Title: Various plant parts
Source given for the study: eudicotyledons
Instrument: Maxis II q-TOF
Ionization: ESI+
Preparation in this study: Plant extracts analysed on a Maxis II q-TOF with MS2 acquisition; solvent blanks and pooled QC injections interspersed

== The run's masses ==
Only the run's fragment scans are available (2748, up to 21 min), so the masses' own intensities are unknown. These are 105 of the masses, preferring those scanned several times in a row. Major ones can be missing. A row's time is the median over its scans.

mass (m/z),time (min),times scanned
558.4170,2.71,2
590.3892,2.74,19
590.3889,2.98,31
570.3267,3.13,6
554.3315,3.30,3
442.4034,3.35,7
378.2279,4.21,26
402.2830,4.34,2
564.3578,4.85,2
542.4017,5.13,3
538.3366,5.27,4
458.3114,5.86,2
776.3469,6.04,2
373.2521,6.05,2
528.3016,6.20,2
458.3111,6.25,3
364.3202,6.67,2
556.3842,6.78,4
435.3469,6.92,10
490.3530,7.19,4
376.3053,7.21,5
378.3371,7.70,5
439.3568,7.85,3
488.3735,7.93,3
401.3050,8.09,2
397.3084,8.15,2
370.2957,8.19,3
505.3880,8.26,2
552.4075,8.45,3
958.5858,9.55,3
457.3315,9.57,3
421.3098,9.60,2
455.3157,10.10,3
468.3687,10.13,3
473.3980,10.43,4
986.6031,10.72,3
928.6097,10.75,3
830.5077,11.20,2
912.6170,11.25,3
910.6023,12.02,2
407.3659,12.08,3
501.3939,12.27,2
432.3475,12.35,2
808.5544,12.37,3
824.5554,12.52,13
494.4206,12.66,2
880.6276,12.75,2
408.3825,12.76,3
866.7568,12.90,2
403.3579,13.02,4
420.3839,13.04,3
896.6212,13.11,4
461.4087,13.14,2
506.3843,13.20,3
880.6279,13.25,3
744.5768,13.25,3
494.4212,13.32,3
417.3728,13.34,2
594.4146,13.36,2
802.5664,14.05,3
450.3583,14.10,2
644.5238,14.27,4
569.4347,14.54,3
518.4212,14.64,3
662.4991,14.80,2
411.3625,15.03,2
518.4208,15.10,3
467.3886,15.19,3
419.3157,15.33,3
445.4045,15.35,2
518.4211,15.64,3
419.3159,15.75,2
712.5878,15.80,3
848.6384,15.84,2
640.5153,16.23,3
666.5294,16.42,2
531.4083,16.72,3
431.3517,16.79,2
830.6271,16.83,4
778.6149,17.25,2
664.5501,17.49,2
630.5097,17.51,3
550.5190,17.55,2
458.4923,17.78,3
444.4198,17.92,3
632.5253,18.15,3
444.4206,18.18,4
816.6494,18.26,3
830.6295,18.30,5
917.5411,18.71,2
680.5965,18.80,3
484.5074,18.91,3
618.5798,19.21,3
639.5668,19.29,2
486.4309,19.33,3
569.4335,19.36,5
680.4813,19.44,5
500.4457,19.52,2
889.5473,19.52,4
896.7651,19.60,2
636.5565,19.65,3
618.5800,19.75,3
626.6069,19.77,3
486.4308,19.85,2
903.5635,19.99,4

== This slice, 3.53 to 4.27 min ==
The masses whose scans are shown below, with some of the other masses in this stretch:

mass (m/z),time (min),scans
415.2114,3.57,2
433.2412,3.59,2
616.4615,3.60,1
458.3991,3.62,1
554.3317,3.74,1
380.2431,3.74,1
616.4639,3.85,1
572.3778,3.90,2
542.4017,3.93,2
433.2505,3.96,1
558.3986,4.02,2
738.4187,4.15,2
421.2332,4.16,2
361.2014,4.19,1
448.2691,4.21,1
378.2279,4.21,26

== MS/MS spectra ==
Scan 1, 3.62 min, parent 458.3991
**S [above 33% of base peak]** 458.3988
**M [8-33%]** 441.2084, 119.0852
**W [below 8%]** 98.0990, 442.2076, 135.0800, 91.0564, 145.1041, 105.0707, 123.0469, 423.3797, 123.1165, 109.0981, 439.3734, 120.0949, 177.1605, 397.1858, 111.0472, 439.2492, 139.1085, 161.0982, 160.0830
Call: Best ion formula, uncertain: C30H52NO2+.

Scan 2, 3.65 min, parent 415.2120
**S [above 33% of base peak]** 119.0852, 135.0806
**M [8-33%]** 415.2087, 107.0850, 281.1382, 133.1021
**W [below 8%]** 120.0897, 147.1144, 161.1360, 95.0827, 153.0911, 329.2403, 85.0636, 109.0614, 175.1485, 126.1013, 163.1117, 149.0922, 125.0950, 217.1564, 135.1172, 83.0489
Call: Best ion formula, uncertain: C24H31O6+.
Peaks:
83.0489 = C5H7O+
107.0850 = C8H11+
119.0852 = C9H11+
135.0806 = C9H11O+
153.0911 = C9H13O2+
163.1117 = C11H15O+
281.1382 = C15H21O5+
415.2087 = precursor

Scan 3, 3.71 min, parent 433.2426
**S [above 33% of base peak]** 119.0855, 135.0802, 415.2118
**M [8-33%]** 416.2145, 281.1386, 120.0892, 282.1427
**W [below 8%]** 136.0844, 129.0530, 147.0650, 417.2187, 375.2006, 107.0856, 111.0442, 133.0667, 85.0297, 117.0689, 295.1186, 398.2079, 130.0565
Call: Formula candidates: C22H33N4O5+ 0.31. Low-mass fragments fit 135.0802 C9H11O+, 119.0855 C9H11+.

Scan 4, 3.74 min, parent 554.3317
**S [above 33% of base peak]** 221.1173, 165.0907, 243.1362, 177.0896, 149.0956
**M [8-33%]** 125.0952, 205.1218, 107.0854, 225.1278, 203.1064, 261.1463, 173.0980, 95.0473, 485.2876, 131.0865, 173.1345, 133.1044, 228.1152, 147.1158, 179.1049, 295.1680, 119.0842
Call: Low-mass fragments fit 107.0854 C8H11+.

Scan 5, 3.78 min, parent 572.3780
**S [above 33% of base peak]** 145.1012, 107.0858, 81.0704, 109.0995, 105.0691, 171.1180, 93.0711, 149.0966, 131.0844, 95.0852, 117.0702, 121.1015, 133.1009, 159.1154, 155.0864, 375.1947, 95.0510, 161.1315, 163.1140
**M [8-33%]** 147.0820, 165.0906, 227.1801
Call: Best ion formula, uncertain: C30H54NO9+.
Peaks:
81.0704 = C6H9+
95.0852 = C7H11+
105.0691 = C8H9+
107.0858 = C8H11+
117.0702 = C9H9+
145.1012 = C11H13+
149.0966 = C10H13O+
155.0864 = C12H11+
165.0906 = C10H13O2+
227.1801 = C17H23+

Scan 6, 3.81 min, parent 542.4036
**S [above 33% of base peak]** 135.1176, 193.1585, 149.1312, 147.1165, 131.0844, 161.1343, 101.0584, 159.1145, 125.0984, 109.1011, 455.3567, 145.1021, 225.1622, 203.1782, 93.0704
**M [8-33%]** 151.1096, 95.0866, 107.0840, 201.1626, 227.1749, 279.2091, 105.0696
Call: Best ion formula, uncertain: C30H56NO7+.

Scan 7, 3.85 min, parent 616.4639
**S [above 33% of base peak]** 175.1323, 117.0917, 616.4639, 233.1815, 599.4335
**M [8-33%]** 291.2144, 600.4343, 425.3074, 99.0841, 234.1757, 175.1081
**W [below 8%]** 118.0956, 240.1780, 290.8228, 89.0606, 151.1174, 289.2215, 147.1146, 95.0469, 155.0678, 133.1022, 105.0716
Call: Best ion formula, uncertain: C30H66NO11+.
Peaks:
89.0606 = C4H9O2+
117.0917 = C6H13O2+
175.1323 = C9H19O3+
616.4639 = precursor
Possible structures for C30H62O11 [M+NH4]+ (probability):
PPG (10), CC(O)COC(C)COC(C)COC(C)COC(C)COC(C)COC(C)COC(C)COC(C)COC(C)CO, p=13%
other, p=87%

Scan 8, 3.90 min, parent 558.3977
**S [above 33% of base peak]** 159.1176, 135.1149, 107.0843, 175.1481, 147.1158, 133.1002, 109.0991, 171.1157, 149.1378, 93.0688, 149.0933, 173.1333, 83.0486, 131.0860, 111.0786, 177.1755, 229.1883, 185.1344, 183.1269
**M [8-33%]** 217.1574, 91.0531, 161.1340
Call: Best ion formula, uncertain: C30H56NO8+. This ion alone may not settle the call.

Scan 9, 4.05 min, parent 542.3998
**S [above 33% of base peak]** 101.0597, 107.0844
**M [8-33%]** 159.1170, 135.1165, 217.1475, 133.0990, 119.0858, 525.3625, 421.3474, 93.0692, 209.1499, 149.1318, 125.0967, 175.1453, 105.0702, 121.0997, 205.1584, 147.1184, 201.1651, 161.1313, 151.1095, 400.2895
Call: Low-mass fragments fit 125.0967 C8H13O+, 119.0858 C9H11+, 105.0702 C8H9+, 101.0597 C5H9O2+, 93.0692 C7H9+.

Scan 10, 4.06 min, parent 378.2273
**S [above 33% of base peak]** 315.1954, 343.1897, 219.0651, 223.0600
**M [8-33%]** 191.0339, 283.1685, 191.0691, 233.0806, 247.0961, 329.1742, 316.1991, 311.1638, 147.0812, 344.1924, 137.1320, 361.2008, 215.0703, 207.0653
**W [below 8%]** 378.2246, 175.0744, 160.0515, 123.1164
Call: C21H32NO5+; most likely C21H28O5 as [M+NH4]+. No structure assigned.
Peaks:
137.1320 = C10H17+
147.0812 = C10H11O+
175.0744 = C11H11O2+
191.0339 = C10H7O4+
207.0653 = C11H11O4+
219.0651 = C12H11O4+
223.0600 = C11H11O5+
233.0806 = C13H13O4+
247.0961 = C14H15O4+
283.1685 = C19H23O2+
311.1638 = C20H23O3+
315.1954 = C20H27O3+ loss of CH5NO2
329.1742 = C20H25O4+
343.1897 = C21H27O4+ loss of H2O + NH3
361.2008 = C21H29O5+ loss of NH3
378.2246 = precursor

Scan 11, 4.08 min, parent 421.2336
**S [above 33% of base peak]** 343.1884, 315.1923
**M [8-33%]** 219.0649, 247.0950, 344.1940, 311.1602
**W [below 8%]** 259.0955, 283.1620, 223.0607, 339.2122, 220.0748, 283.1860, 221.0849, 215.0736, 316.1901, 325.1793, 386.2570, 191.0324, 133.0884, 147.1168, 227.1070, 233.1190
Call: Best ion formula, uncertain: C22H33N2O6+.

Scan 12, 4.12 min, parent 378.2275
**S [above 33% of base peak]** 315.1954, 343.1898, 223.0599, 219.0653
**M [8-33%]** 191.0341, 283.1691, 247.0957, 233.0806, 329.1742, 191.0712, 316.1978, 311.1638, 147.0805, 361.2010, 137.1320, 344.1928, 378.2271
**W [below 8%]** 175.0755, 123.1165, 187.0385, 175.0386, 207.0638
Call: Composition C21H32NO5+; not identified further.
Peaks:
137.1320 = C10H17+
147.0805 = C10H11O+
175.0386 = C10H7O3+
175.0755 = C11H11O2+
187.0385 = C11H7O3+
191.0341 = C10H7O4+
191.0712 = C11H11O3+
219.0653 = C12H11O4+
223.0599 = C11H11O5+
233.0806 = C13H13O4+
247.0957 = C14H15O4+
283.1691 = C19H23O2+
311.1638 = C20H23O3+
315.1954 = C20H27O3+ loss of CH5NO2
329.1742 = C20H25O4+
343.1898 = C21H27O4+ loss of H2O + NH3
361.2010 = C21H29O5+ loss of NH3
378.2271 = precursor

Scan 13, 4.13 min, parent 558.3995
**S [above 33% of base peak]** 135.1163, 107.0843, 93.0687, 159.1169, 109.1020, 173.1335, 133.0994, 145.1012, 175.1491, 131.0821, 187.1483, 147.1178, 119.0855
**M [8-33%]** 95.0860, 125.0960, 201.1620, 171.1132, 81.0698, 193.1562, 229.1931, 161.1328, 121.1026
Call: Composition C30H56NO8+; not identified further. This ion alone may not settle the call.

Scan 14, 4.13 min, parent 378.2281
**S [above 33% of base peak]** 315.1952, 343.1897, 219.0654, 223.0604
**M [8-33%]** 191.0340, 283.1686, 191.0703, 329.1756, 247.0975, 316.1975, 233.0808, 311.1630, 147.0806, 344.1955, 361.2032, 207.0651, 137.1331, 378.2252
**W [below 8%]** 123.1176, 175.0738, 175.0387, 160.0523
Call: C21H32NO5+; most likely C21H28O5 as [M+NH4]+. No structure assigned.
Peaks:
137.1331 = C10H17+
147.0806 = C10H11O+
175.0387 = C10H7O3+
191.0340 = C10H7O4+
191.0703 = C11H11O3+
207.0651 = C11H11O4+
219.0654 = C12H11O4+
223.0604 = C11H11O5+
233.0808 = C13H13O4+
247.0975 = C14H15O4+
283.1686 = C19H23O2+
311.1630 = C20H23O3+
315.1952 = C20H27O3+ loss of CH5NO2
329.1756 = C20H25O4+
343.1897 = C21H27O4+ loss of H2O + NH3
378.2252 = precursor

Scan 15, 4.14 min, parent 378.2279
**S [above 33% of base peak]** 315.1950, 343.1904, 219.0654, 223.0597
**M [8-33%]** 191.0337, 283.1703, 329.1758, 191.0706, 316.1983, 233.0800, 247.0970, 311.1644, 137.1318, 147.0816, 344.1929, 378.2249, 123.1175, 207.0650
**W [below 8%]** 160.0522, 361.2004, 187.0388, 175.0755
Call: C21H32NO5+; most likely C21H28O5 as [M+NH4]+. No structure assigned.
Peaks:
137.1318 = C10H17+
175.0755 = C11H11O2+
187.0388 = C11H7O3+
191.0337 = C10H7O4+
191.0706 = C11H11O3+
207.0650 = C11H11O4+
219.0654 = C12H11O4+
223.0597 = C11H11O5+
233.0800 = C13H13O4+
247.0970 = C14H15O4+
283.1703 = C19H23O2+
311.1644 = C20H23O3+
315.1950 = C20H27O3+ loss of CH5NO2
329.1758 = C20H25O4+
343.1904 = C21H27O4+ loss of H2O + NH3
361.2004 = C21H29O5+ loss of NH3
378.2249 = precursor

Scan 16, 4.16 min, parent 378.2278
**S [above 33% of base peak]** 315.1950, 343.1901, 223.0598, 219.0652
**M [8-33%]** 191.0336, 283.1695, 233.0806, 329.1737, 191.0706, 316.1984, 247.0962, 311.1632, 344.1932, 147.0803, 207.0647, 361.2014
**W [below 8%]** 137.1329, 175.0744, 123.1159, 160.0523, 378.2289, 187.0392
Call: C21H32NO5+; most likely C21H28O5 as [M+NH4]+. No structure assigned.
Peaks:
137.1329 = C10H17+
147.0803 = C10H11O+
175.0744 = C11H11O2+
187.0392 = C11H7O3+
191.0336 = C10H7O4+
191.0706 = C11H11O3+
207.0647 = C11H11O4+
219.0652 = C12H11O4+
223.0598 = C11H11O5+
233.0806 = C13H13O4+
247.0962 = C14H15O4+
283.1695 = C19H23O2+
311.1632 = C20H23O3+
315.1950 = C20H27O3+ loss of CH5NO2
329.1737 = C20H25O4+
343.1901 = C21H27O4+ loss of H2O + NH3
361.2014 = C21H29O5+ loss of NH3
378.2289 = precursor

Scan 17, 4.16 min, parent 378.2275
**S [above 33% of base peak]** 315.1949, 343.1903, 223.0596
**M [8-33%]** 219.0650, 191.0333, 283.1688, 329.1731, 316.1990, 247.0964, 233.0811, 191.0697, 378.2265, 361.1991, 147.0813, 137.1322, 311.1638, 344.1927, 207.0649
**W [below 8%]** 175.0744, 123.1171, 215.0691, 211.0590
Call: C21H32NO5+; most likely C21H28O5 as [M+NH4]+. No structure assigned.
Peaks:
137.1322 = C10H17+
147.0813 = C10H11O+
175.0744 = C11H11O2+
191.0333 = C10H7O4+
191.0697 = C11H11O3+
207.0649 = C11H11O4+
219.0650 = C12H11O4+
223.0596 = C11H11O5+
233.0811 = C13H13O4+
247.0964 = C14H15O4+
283.1688 = C19H23O2+
311.1638 = C20H23O3+
315.1949 = C20H27O3+ loss of CH5NO2
343.1903 = C21H27O4+ loss of H2O + NH3
378.2265 = precursor

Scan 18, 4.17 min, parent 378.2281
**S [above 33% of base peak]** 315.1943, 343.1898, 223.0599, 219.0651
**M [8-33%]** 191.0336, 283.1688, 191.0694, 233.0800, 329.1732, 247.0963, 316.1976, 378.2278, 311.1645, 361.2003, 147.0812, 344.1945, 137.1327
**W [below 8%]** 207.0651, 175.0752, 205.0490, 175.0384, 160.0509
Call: C21H32NO5+; most likely C21H28O5 as [M+NH4]+. No structure assigned.
Peaks:
137.1327 = C10H17+
147.0812 = C10H11O+
175.0384 = C10H7O3+
175.0752 = C11H11O2+
191.0336 = C10H7O4+
191.0694 = C11H11O3+
205.0490 = C11H9O4+
207.0651 = C11H11O4+
219.0651 = C12H11O4+
223.0599 = C11H11O5+
233.0800 = C13H13O4+
247.0963 = C14H15O4+
283.1688 = C19H23O2+
311.1645 = C20H23O3+
315.1943 = C20H27O3+ loss of CH5NO2
329.1732 = C20H25O4+
343.1898 = C21H27O4+ loss of H2O + NH3
361.2003 = C21H29O5+ loss of NH3
378.2278 = precursor

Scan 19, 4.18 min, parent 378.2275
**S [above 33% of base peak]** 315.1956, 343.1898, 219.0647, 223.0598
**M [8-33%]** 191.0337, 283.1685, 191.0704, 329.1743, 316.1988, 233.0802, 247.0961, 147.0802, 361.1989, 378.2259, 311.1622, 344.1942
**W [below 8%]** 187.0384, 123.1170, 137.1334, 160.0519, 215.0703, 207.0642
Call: C21H32NO5+; most likely C21H28O5 as [M+NH4]+. No structure assigned.
Peaks:
137.1334 = C10H17+
147.0802 = C10H11O+
187.0384 = C11H7O3+
191.0337 = C10H7O4+
191.0704 = C11H11O3+
207.0642 = C11H11O4+
219.0647 = C12H11O4+
223.0598 = C11H11O5+
233.0802 = C13H13O4+
247.0961 = C14H15O4+
283.1685 = C19H23O2+
315.1956 = C20H27O3+ loss of CH5NO2
329.1743 = C20H25O4+
343.1898 = C21H27O4+ loss of H2O + NH3
378.2259 = precursor

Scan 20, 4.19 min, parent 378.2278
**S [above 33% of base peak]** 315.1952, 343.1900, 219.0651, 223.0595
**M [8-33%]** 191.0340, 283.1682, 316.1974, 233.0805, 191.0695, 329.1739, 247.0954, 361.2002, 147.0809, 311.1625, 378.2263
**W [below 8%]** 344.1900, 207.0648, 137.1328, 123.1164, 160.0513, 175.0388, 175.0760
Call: C21H32NO5+; most likely C21H28O5 as [M+NH4]+. No structure assigned.
Peaks:
137.1328 = C10H17+
147.0809 = C10H11O+
175.0388 = C10H7O3+
175.0760 = C11H11O2+
191.0340 = C10H7O4+
191.0695 = C11H11O3+
207.0648 = C11H11O4+
219.0651 = C12H11O4+
223.0595 = C11H11O5+
233.0805 = C13H13O4+
247.0954 = C14H15O4+
283.1682 = C19H23O2+
315.1952 = C20H27O3+ loss of CH5NO2
329.1739 = C20H25O4+
343.1900 = C21H27O4+ loss of H2O + NH3
361.2002 = C21H29O5+ loss of NH3
378.2263 = precursor

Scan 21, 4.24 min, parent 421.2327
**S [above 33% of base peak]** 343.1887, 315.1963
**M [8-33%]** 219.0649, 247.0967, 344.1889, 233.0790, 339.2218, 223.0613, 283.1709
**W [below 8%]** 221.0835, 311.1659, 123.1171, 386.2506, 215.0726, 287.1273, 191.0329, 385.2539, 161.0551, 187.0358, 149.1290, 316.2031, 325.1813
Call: Best ion formula, uncertain: C22H33N2O6+.

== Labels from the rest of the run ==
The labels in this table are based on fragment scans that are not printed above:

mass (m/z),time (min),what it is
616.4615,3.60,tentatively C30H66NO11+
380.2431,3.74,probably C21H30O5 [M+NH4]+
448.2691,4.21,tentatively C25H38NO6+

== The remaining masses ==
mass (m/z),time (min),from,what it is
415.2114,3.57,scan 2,tentatively C24H31O6+
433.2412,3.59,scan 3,not assigned
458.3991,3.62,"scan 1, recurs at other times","tentatively C30H52NO2+ (perhaps background, or a peak's tail)"
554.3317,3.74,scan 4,not assigned
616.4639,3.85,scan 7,tentatively C30H66NO11+
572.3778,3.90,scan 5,tentatively C30H54NO9+
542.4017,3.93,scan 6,tentatively C30H56NO7+
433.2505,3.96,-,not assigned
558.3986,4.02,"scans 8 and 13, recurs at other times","tentatively C30H56NO8+ (perhaps background, or a peak's tail)"
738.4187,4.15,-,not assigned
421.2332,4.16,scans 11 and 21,tentatively C22H33N2O6+
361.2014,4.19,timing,probably [M+H]+ of the molecule that gives 378.2279 (C21H28O5)
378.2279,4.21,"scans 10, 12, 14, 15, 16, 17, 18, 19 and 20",probably C21H28O5 [M+NH4]+

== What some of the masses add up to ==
- At 4.21 min, 2 masses probably come from one molecule, C21H28O5: 378.2279 [M+NH4]+ and 361.2014 [M+H]+.